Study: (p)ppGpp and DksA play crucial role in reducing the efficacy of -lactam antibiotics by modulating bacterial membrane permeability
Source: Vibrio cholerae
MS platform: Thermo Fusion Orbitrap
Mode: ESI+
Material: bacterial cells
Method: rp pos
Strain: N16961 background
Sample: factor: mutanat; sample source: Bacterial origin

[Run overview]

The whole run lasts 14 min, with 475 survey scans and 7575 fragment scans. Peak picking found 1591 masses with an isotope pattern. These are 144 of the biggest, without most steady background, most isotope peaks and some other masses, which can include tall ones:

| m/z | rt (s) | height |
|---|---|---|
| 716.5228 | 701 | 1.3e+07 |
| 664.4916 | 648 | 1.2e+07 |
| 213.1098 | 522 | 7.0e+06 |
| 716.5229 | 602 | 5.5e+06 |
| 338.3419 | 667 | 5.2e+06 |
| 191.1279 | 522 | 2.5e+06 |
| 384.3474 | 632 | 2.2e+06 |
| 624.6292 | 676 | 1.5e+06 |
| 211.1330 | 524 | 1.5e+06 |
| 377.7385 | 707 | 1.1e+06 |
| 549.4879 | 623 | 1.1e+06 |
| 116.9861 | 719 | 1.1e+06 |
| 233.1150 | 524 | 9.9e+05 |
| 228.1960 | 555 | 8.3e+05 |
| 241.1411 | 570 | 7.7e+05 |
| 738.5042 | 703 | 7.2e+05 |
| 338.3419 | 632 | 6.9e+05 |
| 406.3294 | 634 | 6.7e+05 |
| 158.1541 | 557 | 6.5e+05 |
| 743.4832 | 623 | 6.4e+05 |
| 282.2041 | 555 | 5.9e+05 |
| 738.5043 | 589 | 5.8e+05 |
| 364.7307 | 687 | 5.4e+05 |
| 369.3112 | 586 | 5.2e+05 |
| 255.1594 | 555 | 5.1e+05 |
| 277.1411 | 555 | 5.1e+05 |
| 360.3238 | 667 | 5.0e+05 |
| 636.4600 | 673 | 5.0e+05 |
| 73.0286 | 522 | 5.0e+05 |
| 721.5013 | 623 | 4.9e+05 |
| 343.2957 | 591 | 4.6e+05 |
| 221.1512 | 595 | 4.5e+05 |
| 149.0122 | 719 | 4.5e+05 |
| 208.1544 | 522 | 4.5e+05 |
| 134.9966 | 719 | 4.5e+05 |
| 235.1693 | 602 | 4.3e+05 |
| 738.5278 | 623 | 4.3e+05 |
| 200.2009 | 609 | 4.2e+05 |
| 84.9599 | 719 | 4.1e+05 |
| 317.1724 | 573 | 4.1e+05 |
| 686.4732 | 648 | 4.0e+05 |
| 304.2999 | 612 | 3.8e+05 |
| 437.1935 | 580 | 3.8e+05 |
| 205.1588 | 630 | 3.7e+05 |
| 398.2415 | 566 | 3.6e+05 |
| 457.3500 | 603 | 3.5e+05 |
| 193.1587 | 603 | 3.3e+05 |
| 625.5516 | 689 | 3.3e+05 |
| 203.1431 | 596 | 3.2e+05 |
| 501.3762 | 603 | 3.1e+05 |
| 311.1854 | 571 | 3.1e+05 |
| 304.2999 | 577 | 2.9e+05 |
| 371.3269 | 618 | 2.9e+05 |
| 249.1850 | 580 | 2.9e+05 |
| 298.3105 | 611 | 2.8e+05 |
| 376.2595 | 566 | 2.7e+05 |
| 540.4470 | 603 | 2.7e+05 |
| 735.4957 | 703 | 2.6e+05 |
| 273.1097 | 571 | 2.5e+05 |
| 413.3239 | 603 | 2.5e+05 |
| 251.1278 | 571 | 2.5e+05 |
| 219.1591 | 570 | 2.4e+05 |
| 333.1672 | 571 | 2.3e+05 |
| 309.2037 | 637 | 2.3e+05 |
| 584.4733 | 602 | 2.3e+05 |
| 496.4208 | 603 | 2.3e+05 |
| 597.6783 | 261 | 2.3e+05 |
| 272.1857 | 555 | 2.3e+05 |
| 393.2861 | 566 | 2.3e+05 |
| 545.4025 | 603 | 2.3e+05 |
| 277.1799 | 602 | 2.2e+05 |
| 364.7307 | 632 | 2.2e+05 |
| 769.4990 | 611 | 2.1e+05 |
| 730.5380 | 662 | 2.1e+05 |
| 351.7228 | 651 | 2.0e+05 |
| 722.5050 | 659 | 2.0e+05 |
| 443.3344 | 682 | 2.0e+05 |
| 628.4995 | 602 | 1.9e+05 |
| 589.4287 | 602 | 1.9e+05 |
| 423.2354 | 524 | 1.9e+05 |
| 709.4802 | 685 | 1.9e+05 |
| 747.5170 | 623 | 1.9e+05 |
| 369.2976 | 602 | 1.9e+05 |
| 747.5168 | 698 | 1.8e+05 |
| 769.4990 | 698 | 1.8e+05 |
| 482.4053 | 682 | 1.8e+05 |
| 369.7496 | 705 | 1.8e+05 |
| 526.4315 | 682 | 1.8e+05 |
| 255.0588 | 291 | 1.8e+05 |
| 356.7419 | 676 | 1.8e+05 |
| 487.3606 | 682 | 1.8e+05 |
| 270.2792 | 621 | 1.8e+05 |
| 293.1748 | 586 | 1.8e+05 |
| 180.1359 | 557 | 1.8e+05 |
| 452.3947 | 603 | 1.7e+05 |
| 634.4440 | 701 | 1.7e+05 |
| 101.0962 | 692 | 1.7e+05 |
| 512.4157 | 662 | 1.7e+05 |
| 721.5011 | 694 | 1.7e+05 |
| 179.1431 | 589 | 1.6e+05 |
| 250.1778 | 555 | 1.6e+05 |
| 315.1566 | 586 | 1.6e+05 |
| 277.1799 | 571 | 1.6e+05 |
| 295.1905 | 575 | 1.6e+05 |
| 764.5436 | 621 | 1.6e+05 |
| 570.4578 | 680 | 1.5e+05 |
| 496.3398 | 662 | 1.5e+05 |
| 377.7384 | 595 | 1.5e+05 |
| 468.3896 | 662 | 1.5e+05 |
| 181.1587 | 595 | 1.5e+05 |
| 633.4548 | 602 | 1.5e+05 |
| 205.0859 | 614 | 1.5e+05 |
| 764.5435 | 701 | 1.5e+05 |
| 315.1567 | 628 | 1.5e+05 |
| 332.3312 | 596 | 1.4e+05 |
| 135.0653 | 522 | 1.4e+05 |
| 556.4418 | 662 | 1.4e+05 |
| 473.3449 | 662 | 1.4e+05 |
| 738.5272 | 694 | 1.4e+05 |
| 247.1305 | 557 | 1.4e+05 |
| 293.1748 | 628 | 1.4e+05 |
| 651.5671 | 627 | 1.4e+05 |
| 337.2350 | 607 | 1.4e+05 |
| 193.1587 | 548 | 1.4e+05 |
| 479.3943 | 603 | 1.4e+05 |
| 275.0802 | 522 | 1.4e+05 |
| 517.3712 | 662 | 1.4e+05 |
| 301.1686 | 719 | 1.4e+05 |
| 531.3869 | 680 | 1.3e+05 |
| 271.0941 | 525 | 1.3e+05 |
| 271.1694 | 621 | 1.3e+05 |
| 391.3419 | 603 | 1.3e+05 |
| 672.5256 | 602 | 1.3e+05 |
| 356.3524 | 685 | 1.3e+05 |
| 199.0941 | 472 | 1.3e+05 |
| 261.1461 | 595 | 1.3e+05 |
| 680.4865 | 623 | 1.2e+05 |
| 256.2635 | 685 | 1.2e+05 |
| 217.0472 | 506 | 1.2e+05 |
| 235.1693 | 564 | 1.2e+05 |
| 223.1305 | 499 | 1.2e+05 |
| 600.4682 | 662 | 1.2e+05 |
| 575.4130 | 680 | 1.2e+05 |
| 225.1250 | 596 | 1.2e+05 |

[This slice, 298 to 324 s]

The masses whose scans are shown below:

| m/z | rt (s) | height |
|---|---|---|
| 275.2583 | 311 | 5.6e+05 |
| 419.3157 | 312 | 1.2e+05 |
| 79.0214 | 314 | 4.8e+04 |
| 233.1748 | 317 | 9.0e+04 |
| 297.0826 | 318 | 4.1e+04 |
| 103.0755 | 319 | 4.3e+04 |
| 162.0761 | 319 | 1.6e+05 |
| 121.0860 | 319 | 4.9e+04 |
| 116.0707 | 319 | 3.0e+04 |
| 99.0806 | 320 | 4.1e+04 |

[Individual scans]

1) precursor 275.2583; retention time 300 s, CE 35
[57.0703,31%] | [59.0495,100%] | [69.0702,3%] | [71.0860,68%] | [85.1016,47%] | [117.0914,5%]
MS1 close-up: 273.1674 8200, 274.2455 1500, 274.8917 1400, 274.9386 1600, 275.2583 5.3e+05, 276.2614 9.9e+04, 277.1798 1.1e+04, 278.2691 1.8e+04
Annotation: C16H35O3+; most likely C16H34O3 as [M+H]+. No structure assigned. Estimated probability 0.99.
Ranked candidates for C16H34O3 [M+H]+: 1-(1-decoxypropan-2-yloxy)propan-2-ol, CCCCCCCCCCOCC(C)OCC(C)O: 0.11; CC(C)CCCC(C)CCOCC(C)OCC(C)O (in silico): 0.08; other: 0.81

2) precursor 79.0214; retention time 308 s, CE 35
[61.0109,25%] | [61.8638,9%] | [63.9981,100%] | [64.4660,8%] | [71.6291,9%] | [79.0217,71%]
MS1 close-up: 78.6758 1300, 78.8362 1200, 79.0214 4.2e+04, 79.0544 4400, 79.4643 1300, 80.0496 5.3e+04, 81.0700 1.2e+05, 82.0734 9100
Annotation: C2H6OS, seen as [M+H]+; assigned to Dimethyl sulfoxide, C[S+](C)[O-]. Estimated probability 0.90.
Ranked candidates for C2H6OS [M+H]+: Dimethyl sulfoxide, C[S+](C)[O-]: 0.90; other: 0.10

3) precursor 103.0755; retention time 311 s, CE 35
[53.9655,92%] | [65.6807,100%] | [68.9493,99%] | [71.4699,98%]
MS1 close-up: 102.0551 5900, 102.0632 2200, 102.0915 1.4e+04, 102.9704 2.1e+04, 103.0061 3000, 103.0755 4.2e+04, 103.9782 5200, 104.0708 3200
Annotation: Best ion formula, uncertain: C5H11O2+. A better scan would help confirm this. Much of the strong signal is not assigned to this ion.

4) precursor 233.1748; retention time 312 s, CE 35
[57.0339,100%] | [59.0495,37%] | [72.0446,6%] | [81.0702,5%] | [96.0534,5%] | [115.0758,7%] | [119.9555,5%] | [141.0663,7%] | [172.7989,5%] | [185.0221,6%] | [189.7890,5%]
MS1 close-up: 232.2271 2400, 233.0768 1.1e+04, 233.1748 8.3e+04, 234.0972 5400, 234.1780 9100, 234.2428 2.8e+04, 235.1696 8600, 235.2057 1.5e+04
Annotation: Composition C12H25O4+; not identified further. Estimated probability 0.98.
Ranked candidates: C=CCOCC(C)OCC(C)OCC(C)O as [M+H]+: 0.05; Tetrapropylene glycol, CC(O)COC(C)COC(C)COC(C)CO as [M+H-H2O]+: 0.05; other: 0.90

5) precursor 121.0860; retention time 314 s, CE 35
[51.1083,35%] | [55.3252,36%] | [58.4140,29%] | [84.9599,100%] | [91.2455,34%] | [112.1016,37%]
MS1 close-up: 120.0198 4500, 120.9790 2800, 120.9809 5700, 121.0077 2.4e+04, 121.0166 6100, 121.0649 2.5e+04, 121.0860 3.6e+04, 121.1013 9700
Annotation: Best ion formula, uncertain: C5H13O3+. A better scan would help confirm this. Much of the strong signal is not assigned to this ion. The spectrum may be mixed.

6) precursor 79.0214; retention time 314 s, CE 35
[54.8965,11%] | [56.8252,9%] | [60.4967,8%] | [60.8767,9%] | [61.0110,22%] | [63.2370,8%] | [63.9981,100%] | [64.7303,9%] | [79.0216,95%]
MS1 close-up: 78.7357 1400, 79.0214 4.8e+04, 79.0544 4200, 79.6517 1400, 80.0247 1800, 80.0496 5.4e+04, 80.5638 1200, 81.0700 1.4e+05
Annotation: [M+H]+ of C2H6OS; a weak lead is Dimethyl sulfoxide, C[S+](C)[O-] or something close to it. Estimated probability 0.52.
Ranked candidates for C2H6OS [M+H]+: Dimethyl sulfoxide, C[S+](C)[O-]: 0.48; 2-Mercaptoethanol, OCCS: 0.14; 1-sulfanylethanol, CC(O)S: 0.06; other: 0.32

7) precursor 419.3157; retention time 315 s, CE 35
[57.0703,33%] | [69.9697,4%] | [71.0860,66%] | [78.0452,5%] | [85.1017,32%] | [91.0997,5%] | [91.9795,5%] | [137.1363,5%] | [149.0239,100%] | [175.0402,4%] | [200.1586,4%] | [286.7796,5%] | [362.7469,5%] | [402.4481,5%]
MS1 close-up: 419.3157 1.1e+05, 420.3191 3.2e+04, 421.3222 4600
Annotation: Ion C26H43O4+; neutral C26H42O4, RDBE 6; structure open.

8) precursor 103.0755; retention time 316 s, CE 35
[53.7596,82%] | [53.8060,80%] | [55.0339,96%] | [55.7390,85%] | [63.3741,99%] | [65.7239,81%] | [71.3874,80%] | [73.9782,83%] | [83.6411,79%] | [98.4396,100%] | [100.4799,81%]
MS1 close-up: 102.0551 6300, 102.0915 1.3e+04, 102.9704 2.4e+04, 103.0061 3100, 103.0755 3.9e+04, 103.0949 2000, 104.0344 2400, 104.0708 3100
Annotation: Best ion formula, uncertain: C5H11O2+. A better scan would help confirm this. Much of the strong signal is not assigned to this ion.

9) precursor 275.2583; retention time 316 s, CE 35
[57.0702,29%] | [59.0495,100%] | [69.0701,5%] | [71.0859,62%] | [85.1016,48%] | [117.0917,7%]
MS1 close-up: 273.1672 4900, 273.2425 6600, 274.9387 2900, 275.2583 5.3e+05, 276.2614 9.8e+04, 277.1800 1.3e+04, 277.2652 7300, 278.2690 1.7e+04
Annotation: C16H35O3+; most likely C16H34O3 as [M+H]+. No structure assigned. Estimated probability 0.99.
Ranked candidates for C16H34O3 [M+H]+: 1-(1-decoxypropan-2-yloxy)propan-2-ol, CCCCCCCCCCOCC(C)OCC(C)O: 0.11; CC(C)CCCC(C)CCOCC(C)OCC(C)O (in silico): 0.08; other: 0.81

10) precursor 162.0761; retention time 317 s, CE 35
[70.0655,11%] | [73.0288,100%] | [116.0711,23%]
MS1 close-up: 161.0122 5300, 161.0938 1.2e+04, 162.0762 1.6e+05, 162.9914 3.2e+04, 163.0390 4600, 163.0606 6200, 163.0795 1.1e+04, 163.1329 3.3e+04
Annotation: Composition C6H12NO4+; not identified further. Estimated probability 0.99.

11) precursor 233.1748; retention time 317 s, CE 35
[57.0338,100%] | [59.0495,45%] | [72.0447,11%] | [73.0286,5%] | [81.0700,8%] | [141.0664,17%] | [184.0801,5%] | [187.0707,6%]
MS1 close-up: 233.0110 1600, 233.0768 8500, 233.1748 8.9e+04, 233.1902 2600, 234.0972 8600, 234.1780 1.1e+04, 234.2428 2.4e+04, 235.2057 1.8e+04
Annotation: Composition C12H25O4+; not identified further. Estimated probability 0.92.

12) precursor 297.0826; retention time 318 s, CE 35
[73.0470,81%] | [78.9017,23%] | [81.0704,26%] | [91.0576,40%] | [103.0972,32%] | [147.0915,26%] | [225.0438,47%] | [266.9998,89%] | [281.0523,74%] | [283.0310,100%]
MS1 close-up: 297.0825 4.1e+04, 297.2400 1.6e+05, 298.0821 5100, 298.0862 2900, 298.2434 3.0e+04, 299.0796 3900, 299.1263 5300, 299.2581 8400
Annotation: Likely iron adduct ion: FeC10H25O4S+. Estimated probability 0.68. The spectrum may be mixed.

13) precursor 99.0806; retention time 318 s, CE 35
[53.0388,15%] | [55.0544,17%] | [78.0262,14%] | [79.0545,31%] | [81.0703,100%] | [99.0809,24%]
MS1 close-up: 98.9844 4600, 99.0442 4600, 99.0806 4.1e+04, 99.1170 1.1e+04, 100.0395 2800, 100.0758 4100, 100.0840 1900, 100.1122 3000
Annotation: C6H11O+; most likely C6H10O as [M+H]+. No structure assigned. Estimated probability 0.77.
Ranked candidates for C6H10O [M+H]+: Cyclohexanone, O=C1CCCCC1: 0.21; 3-methylcyclopentanone, CC1CCC(=O)C1: 0.08; 4-hexen-3-one, CC=CC(=O)CC: 0.07; other: 0.64

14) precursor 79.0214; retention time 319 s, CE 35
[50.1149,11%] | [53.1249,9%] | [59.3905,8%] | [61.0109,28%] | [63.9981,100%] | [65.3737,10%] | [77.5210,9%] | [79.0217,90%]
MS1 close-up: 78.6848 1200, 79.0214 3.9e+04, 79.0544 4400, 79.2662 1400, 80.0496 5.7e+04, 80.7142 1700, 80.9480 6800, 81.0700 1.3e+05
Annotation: C2H6OS, seen as [M+H]+; assigned to Dimethyl sulfoxide, C[S+](C)[O-]. Estimated probability 0.90.
Ranked candidates for C2H6OS [M+H]+: Dimethyl sulfoxide, C[S+](C)[O-]: 0.90; other: 0.10

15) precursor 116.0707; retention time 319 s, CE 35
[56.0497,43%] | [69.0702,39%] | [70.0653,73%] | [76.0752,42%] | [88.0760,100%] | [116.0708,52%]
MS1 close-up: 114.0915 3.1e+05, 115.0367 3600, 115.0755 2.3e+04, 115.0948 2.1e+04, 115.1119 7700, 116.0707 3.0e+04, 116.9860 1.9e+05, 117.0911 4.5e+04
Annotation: C5H10NO2+; most likely C5H9NO2 as [M+H]+. No structure assigned. Estimated probability 0.78.
Ranked candidates for C5H11NO3 [M+H-H2O]+: N-Lactoyl ethanolamine, CC(O)C(=O)NCCO: 0.11; other: 0.89

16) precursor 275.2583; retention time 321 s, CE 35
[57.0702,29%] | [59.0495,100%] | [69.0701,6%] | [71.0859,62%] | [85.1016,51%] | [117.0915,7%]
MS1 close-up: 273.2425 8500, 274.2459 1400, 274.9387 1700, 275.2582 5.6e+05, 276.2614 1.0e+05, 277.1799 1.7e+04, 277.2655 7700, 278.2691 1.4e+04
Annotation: C16H35O3+; most likely C16H34O3 as [M+H]+. No structure assigned. Estimated probability 0.99.
Ranked candidates for C16H34O3 [M+H]+: 1-(1-decoxypropan-2-yloxy)propan-2-ol, CCCCCCCCCCOCC(C)OCC(C)O: 0.11; CC(C)CCCC(C)CCOCC(C)OCC(C)O (in silico): 0.08; other: 0.81

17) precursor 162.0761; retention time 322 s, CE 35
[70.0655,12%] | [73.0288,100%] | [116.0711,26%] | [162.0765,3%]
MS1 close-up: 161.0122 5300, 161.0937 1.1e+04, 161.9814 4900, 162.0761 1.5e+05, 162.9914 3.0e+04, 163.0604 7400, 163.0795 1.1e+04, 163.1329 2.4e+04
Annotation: Composition C6H12NO4+; not identified further. Estimated probability 0.99.

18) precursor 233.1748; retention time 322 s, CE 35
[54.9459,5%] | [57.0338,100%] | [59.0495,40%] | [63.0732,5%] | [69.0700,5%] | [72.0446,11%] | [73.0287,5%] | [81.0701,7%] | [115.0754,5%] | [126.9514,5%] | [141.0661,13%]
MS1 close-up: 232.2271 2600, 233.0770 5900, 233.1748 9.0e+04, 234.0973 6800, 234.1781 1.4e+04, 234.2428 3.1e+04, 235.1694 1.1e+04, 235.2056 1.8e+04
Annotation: Composition C12H25O4+; not identified further. Estimated probability 0.98.
Ranked candidates: C=CCOCC(C)OCC(C)OCC(C)O as [M+H]+: 0.05; Tetrapropylene glycol, CC(O)COC(C)COC(C)COC(C)CO as [M+H-H2O]+: 0.05; other: 0.90

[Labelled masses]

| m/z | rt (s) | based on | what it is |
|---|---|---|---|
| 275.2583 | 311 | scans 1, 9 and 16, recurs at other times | probably C16H34O3 [M+H]+ (perhaps background, or a peak's tail) |
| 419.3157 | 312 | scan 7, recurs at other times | C26H43O4+ (perhaps background, or a peak's tail) |
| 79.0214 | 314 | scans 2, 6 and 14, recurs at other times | Dimethyl sulfoxide, C2H6OS [M+H]+, usually a lab contaminant (perhaps background, or a peak's tail) |
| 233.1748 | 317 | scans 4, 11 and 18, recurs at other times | C12H25O4+ (perhaps background, or a peak's tail) |
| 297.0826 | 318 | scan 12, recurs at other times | probably an iron adduct ion (perhaps background, or a peak's tail) |
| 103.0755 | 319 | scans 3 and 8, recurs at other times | tentatively C5H11O2+ (the spectrum may be mixed) (perhaps background, or a peak's tail) |
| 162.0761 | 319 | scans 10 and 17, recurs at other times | C6H12NO4+ (perhaps background, or a peak's tail) |
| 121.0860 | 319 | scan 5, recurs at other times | tentatively C5H13O3+ (the spectrum may be mixed) (perhaps background, or a peak's tail) |
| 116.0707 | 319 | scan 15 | probably C5H9NO2 [M+H]+ |
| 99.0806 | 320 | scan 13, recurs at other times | probably C6H10O [M+H]+ (perhaps background, or a peak's tail) |